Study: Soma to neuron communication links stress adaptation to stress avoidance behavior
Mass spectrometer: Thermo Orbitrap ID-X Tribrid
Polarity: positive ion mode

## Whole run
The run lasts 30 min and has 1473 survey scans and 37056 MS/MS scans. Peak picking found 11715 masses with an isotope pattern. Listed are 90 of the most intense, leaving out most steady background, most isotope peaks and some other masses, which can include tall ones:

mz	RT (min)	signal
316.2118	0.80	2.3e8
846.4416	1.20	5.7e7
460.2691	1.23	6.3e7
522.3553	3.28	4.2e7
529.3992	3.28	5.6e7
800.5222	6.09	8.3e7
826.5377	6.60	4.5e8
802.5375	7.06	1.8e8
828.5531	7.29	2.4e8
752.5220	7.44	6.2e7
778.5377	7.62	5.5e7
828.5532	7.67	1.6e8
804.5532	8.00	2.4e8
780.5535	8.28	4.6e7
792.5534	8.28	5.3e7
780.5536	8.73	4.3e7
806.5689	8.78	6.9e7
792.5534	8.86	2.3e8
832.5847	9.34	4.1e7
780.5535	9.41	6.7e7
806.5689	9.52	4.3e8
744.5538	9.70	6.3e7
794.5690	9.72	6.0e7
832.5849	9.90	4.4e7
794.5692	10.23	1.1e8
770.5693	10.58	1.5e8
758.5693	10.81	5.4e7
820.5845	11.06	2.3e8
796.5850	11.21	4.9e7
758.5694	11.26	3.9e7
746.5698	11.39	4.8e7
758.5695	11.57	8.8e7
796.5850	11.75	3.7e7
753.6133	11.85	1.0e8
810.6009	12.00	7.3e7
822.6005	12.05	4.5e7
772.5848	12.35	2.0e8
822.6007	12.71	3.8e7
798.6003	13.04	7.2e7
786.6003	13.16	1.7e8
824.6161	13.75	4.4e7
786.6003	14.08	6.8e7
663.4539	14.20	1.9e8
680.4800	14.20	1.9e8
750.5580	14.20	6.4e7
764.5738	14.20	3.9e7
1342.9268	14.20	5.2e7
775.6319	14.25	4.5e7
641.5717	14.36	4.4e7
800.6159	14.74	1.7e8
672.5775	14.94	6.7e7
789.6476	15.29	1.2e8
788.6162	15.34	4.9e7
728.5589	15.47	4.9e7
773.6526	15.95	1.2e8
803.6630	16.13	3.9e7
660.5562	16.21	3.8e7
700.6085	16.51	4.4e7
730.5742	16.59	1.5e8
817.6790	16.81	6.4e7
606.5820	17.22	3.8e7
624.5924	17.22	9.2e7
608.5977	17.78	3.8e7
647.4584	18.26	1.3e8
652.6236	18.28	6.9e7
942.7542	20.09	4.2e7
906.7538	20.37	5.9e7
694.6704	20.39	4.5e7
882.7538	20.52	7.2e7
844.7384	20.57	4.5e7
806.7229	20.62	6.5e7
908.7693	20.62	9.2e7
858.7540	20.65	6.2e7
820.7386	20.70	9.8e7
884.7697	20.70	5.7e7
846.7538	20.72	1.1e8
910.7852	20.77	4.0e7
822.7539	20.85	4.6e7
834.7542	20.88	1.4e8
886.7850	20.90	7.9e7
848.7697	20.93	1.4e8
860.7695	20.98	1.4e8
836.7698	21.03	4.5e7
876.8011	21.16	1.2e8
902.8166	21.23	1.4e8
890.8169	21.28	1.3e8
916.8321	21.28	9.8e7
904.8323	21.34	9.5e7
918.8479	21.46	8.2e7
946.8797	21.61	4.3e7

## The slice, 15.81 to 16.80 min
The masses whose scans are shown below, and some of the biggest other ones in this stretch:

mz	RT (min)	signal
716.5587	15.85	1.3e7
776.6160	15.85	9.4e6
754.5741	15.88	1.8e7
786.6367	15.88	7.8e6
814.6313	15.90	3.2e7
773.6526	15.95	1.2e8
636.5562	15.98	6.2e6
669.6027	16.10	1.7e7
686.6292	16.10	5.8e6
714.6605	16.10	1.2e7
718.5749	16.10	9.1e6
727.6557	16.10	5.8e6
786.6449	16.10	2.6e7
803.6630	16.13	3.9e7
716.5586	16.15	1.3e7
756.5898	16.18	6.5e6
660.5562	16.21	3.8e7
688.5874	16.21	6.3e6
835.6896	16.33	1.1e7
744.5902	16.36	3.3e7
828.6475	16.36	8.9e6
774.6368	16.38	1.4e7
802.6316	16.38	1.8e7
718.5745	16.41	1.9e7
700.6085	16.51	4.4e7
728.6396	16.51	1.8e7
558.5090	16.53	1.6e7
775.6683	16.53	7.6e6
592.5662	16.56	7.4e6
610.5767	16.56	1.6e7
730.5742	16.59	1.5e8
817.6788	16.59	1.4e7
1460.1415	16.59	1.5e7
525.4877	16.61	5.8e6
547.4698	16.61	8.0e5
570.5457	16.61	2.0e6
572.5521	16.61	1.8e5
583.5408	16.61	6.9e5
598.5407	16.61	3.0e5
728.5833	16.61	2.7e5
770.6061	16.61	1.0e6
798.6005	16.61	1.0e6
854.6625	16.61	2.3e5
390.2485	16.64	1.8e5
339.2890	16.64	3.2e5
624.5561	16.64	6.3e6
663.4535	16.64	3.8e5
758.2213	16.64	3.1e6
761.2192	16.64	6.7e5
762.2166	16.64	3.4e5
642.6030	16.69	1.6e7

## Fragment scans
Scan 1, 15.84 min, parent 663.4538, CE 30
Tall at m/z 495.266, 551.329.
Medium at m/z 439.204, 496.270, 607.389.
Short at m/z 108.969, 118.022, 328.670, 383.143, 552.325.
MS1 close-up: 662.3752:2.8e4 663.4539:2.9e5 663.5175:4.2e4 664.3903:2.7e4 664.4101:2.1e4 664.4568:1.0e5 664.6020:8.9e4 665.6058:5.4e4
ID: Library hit: Tris(2,4-di-tert-butylphenyl)phosphate; C42H63O4P; [M+H]+; CC(C)(C)c1ccc(OP(=O)(Oc2ccc(C(C)(C)C)cc2C(C)(C)C)Oc2ccc(C(C)(C)C)cc2C(C)(C)C)c(C(C)(C)C)c1. Class: Organic acids and derivatives / Organic phosphoric acids and derivatives.
Annotated peaks:
607.389 = C38H56O4P+ (loss of C4H8)
551.329 = C34H48O4P+
495.266 = C30H40O4P+
439.204 = C26H32O4P+

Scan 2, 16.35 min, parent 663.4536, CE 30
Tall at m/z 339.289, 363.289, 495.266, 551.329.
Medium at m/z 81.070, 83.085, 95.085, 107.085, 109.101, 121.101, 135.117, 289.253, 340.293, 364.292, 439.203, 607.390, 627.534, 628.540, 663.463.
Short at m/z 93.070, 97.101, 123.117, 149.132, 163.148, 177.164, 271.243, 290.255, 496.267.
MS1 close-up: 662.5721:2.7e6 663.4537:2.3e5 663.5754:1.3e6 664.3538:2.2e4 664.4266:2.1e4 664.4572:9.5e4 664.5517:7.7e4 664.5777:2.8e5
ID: Ion C42H64O4P+, likely [M+H]+ of C42H63O4P; structure open. (p = 0.98).
Chance of each structure for C42H63O4P [M+H]+:
Tris(2,4-di-tert-butylphenyl)phosphate, CC(C)(C)c1ccc(OP(=O)(Oc2ccc(C(C)(C)C)cc2C(C)(C)C)Oc2ccc(C(C)(C)C)cc2C(C)(C)C)c(C(C)(C)C)c1 (0.28)
tris(3,5-ditert-butylphenyl) phosphate, CC(C)(C)c1cc(OP(=O)(Oc2cc(C(C)(C)C)cc(C(C)(C)C)c2)Oc2cc(C(C)(C)C)cc(C(C)(C)C)c2)cc(C(C)(C)C)c1 (0.04)
tris(2,5-ditert-butylphenyl) phosphate, CC(C)(C)c1ccc(C(C)(C)C)c(OP(=O)(Oc2cc(C(C)(C)C)ccc2C(C)(C)C)Oc2cc(C(C)(C)C)ccc2C(C)(C)C)c1 (0.03)
something else (0.65)
Annotated peaks:
607.390 = C38H56O4P+ (loss of C4H8)
551.329 = C34H48O4P+
495.266 = C30H40O4P+
439.203 = C26H32O4P+
177.164 = C13H21+
163.148 = C12H19+
149.132 = C11H17+
135.117 = C10H15+
123.117 = C9H15+
121.101 = C9H13+
109.101 = C8H13+
107.085 = C8H11+
97.101 = C7H13+
95.085 = C7H11+
93.070 = C7H9+
83.085 = C6H11+
81.070 = C6H9+

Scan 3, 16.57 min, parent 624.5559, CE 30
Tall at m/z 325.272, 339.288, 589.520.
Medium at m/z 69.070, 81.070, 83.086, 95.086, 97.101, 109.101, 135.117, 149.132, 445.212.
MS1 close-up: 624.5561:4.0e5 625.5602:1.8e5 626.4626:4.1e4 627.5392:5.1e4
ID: Lipid: DG 17:1_18:1 (C38H70O5, [M+NH4]+).
Annotated peaks:
589.520 = C38H69O4+ (loss of H2O + NH3)
339.288 = C21H39O3+
325.272 = C20H37O3+
149.132 = C11H17+
135.117 = C10H15+
109.101 = C8H13+
97.101 = C7H13+
95.086 = C7H11+
83.086 = C6H11+
81.070 = C6H9+
69.070 = C5H9+

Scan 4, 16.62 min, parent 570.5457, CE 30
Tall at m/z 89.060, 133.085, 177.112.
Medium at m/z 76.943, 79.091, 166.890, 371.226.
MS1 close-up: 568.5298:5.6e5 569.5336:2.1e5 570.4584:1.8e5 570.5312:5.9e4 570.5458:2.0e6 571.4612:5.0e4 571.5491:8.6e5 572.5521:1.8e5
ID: Ion formula probably C35H72NO4+. This scan alone may not settle the call. (p = 0.77)

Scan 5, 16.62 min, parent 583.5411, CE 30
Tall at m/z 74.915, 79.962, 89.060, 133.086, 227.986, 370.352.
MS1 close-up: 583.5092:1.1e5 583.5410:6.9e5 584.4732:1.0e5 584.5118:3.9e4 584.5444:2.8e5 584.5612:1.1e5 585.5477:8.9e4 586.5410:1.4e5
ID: Ion formula probably C35H71N2O4+. This ion alone may not settle the call.

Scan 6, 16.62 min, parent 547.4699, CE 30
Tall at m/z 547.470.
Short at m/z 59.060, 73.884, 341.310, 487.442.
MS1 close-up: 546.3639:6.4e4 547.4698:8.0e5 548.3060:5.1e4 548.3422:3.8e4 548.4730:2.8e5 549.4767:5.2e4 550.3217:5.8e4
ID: The ion is C33H64NaO4+. This ion alone may not settle the call.

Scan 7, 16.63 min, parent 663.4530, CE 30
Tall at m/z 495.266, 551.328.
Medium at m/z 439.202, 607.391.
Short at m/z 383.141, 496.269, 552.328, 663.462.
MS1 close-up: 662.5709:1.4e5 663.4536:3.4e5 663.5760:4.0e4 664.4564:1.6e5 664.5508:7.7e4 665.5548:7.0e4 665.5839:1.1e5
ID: C42H63O4P, seen as [M+H]+. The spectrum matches Tris(2,4-di-tert-butylphenyl)phosphate, CC(C)(C)c1ccc(OP(=O)(Oc2ccc(C(C)(C)C)cc2C(C)(C)C)Oc2ccc(C(C)(C)C)cc2C(C)(C)C)c(C(C)(C)C)c1 (MSI level 2). Class: Organic phosphoric acids and derivatives.
Annotated peaks:
607.391 = C38H56O4P+ (loss of C4H8)
551.328 = C34H48O4P+
495.266 = C30H40O4P+
439.202 = C26H32O4P+
383.141 = C22H24O4P+

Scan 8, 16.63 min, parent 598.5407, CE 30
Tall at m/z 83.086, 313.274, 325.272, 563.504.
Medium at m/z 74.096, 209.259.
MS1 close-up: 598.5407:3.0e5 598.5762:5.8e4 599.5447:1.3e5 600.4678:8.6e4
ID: The ion is C36H72NO5+. (p = 1.00). Likely class: Glycerolipids.
Annotated peaks:
563.504 = C36H67O4+ (loss of H2O + NH3)
325.272 = C20H37O3+
313.274 = C19H37O3+
83.086 = C6H11+

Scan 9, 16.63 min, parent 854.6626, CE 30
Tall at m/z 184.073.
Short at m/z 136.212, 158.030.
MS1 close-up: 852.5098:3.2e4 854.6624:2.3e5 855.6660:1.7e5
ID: Ion C49H93NO8P+, likely [M+H]+ of C49H92NO8P; structure open. (p = 0.72). Likely class: Glycerophospholipids.
Annotated peaks:
184.073 = C5H15NO4P+

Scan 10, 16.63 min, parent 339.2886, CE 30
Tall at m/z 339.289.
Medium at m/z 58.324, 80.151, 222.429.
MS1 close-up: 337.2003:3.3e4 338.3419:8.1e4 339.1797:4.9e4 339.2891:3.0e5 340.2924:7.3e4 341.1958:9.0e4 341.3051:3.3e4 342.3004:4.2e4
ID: The ion is C21H39O3+. This scan alone may not settle the call.

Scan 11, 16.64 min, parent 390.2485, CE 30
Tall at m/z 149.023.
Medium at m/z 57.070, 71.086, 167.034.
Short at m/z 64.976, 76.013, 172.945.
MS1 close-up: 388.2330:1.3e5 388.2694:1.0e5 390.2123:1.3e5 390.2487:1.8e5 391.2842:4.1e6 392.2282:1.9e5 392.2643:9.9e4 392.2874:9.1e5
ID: Fragments with one fitting formula: 71.086 C5H11+, 57.070 C4H9+.

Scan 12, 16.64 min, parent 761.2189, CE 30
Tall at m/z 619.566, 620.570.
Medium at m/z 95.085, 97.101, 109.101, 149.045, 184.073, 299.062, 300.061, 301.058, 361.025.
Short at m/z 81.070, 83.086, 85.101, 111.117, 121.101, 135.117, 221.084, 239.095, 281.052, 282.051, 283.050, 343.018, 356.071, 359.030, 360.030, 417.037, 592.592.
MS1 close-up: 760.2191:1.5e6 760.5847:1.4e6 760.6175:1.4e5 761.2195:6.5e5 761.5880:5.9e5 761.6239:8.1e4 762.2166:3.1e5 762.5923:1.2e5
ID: Fragments with one fitting formula: 135.117 C10H15+, 109.101 C8H13+, 97.101 C7H13+, 95.085 C7H11+, 85.101 C6H13+, 83.086 C6H11+, 81.070 C6H9+. The spectrum may be mixed.

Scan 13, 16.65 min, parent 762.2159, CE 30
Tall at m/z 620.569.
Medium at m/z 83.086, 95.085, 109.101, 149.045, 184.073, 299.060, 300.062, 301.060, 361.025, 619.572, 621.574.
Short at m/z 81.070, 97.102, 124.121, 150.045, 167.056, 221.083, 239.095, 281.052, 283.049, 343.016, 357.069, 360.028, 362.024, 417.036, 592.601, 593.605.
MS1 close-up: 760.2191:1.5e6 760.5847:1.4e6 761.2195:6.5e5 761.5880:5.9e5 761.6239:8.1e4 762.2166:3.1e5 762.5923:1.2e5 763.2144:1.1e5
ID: Fragments with one fitting formula: 167.056 C6H7N4O2+, 149.045 C6H5N4O+, 109.101 C8H13+, 95.085 C7H11+, 83.086 C6H11+, 81.070 C6H9+. The spectrum may be mixed.

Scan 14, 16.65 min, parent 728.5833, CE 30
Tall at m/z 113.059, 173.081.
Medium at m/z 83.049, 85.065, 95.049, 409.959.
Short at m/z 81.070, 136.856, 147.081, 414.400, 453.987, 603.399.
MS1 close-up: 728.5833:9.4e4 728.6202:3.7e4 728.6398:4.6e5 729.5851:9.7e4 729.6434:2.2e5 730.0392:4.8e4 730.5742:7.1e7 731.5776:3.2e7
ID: Tentative formulas, best first: C45H78NO6+ 0.30. Fragments with one fitting formula: 173.081 C8H13O4+, 113.059 C6H9O2+, 95.049 C6H7O+, 85.065 C5H9O+, 83.049 C5H7O+, 81.070 C6H9+. The spectrum may be mixed.

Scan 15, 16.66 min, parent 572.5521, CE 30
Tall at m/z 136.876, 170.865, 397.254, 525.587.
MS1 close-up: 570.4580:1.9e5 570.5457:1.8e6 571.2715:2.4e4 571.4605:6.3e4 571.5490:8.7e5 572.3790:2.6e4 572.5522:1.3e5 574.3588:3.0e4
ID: Likely inorganic or metal-containing ion. (p = 0.65)

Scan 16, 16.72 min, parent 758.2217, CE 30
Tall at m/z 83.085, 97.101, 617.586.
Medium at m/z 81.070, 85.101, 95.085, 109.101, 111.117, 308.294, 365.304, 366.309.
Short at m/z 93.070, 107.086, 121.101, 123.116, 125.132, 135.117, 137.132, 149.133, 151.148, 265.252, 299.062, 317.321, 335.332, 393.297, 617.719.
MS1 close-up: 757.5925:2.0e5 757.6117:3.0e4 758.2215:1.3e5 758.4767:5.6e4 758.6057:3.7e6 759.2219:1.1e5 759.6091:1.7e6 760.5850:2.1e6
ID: Likely siloxane background ion. This scan alone may not settle the call. (p = 0.93) The spectrum may be mixed.

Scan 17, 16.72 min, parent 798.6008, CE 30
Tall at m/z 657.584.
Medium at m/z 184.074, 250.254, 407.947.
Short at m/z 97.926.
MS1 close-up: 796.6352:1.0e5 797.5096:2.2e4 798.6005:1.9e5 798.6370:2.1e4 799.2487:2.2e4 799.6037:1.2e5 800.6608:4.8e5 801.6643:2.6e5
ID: The ion is C45H85NO8P+.

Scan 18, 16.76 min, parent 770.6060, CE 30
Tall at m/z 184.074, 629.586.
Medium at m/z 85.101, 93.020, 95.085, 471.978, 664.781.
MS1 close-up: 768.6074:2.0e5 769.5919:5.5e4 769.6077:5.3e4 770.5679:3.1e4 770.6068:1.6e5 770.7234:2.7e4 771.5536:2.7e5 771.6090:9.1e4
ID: Ion formula probably C44H85NO7P+. (p = 0.75).
Annotated peaks:
629.586 = C42H77O3+
184.074 = C5H15NO4P+
95.085 = C7H11+
85.101 = C6H13+

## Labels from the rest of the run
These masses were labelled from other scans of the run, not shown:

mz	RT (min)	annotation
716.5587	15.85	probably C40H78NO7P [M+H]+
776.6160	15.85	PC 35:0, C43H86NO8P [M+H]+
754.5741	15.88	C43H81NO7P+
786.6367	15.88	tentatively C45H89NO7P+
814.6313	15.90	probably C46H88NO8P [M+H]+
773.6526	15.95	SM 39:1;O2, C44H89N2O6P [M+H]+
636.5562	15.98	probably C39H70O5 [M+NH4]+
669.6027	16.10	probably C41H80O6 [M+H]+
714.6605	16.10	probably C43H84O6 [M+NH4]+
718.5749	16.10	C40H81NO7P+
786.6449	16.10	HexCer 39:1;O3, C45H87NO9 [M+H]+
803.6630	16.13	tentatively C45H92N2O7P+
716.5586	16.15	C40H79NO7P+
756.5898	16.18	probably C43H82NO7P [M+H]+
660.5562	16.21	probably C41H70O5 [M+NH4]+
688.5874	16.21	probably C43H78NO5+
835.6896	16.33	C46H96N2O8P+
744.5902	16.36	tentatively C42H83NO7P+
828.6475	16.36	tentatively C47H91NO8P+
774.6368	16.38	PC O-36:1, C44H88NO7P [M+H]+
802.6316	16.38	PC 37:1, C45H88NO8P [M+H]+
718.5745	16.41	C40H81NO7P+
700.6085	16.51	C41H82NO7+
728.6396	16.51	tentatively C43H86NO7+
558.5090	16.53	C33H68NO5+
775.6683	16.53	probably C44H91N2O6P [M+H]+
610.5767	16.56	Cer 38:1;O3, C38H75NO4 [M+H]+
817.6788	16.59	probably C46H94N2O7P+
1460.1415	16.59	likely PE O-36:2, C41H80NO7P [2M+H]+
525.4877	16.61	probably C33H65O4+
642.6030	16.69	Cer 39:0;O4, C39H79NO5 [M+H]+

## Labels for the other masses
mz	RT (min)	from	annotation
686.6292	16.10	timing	probably [M+NH4]+ of the molecule that gives 669.6027 (C41H80O6)
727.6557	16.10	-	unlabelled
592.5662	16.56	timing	probably [M+H-H2O]+ of the molecule that gives 610.5767 (Cer 38:1;O3)
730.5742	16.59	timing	probably [M+H]+ of the molecule that gives 1460.1415 (likely PE O-36:2)
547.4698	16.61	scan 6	probably C33H64NaO4+
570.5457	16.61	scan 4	tentatively C35H72NO4+
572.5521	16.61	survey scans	probably an isotope peak of 570.5457
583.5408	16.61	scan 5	tentatively C35H71N2O4+
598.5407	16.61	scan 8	C36H72NO5+
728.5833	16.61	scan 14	unlabelled
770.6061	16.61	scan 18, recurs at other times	tentatively C44H85NO7P+ (perhaps background, or a peak's tail)
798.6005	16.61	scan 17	probably C45H85NO8P+
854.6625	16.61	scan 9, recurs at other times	probably C49H92NO8P [M+H]+ (perhaps background, or a peak's tail)
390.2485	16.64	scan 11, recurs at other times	unlabelled (perhaps background, or a peak's tail)
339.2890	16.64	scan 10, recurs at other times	probably C21H39O3+ (perhaps background, or a peak's tail)
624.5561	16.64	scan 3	DG 17:1_18:1, C38H70O5 [M+NH4]+
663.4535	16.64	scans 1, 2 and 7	putatively Tris(2,4-di-tert-butylphenyl)phosphate, C42H63O4P [M+H]+, usually a lab contaminant
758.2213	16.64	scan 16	probably a siloxane background ion
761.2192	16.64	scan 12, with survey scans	probably an isotope peak of 758.2213
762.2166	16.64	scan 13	unlabelled

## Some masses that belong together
- At 16.10 min, 2 masses probably come from one molecule, C41H80O6: 669.6027 [M+H]+ and 686.6292 [M+NH4]+.
- At 16.56 min, 2 masses probably come from one molecule, Cer 38:1;O3 (C38H75NO4): 610.5767 [M+H]+ and 592.5662 [M+H-H2O]+.
- At 16.59 min, 2 masses probably come from one molecule, likely PE O-36:2 (C41H80NO7P): 1460.1415 [2M+H]+ and 730.5742 [M+H]+.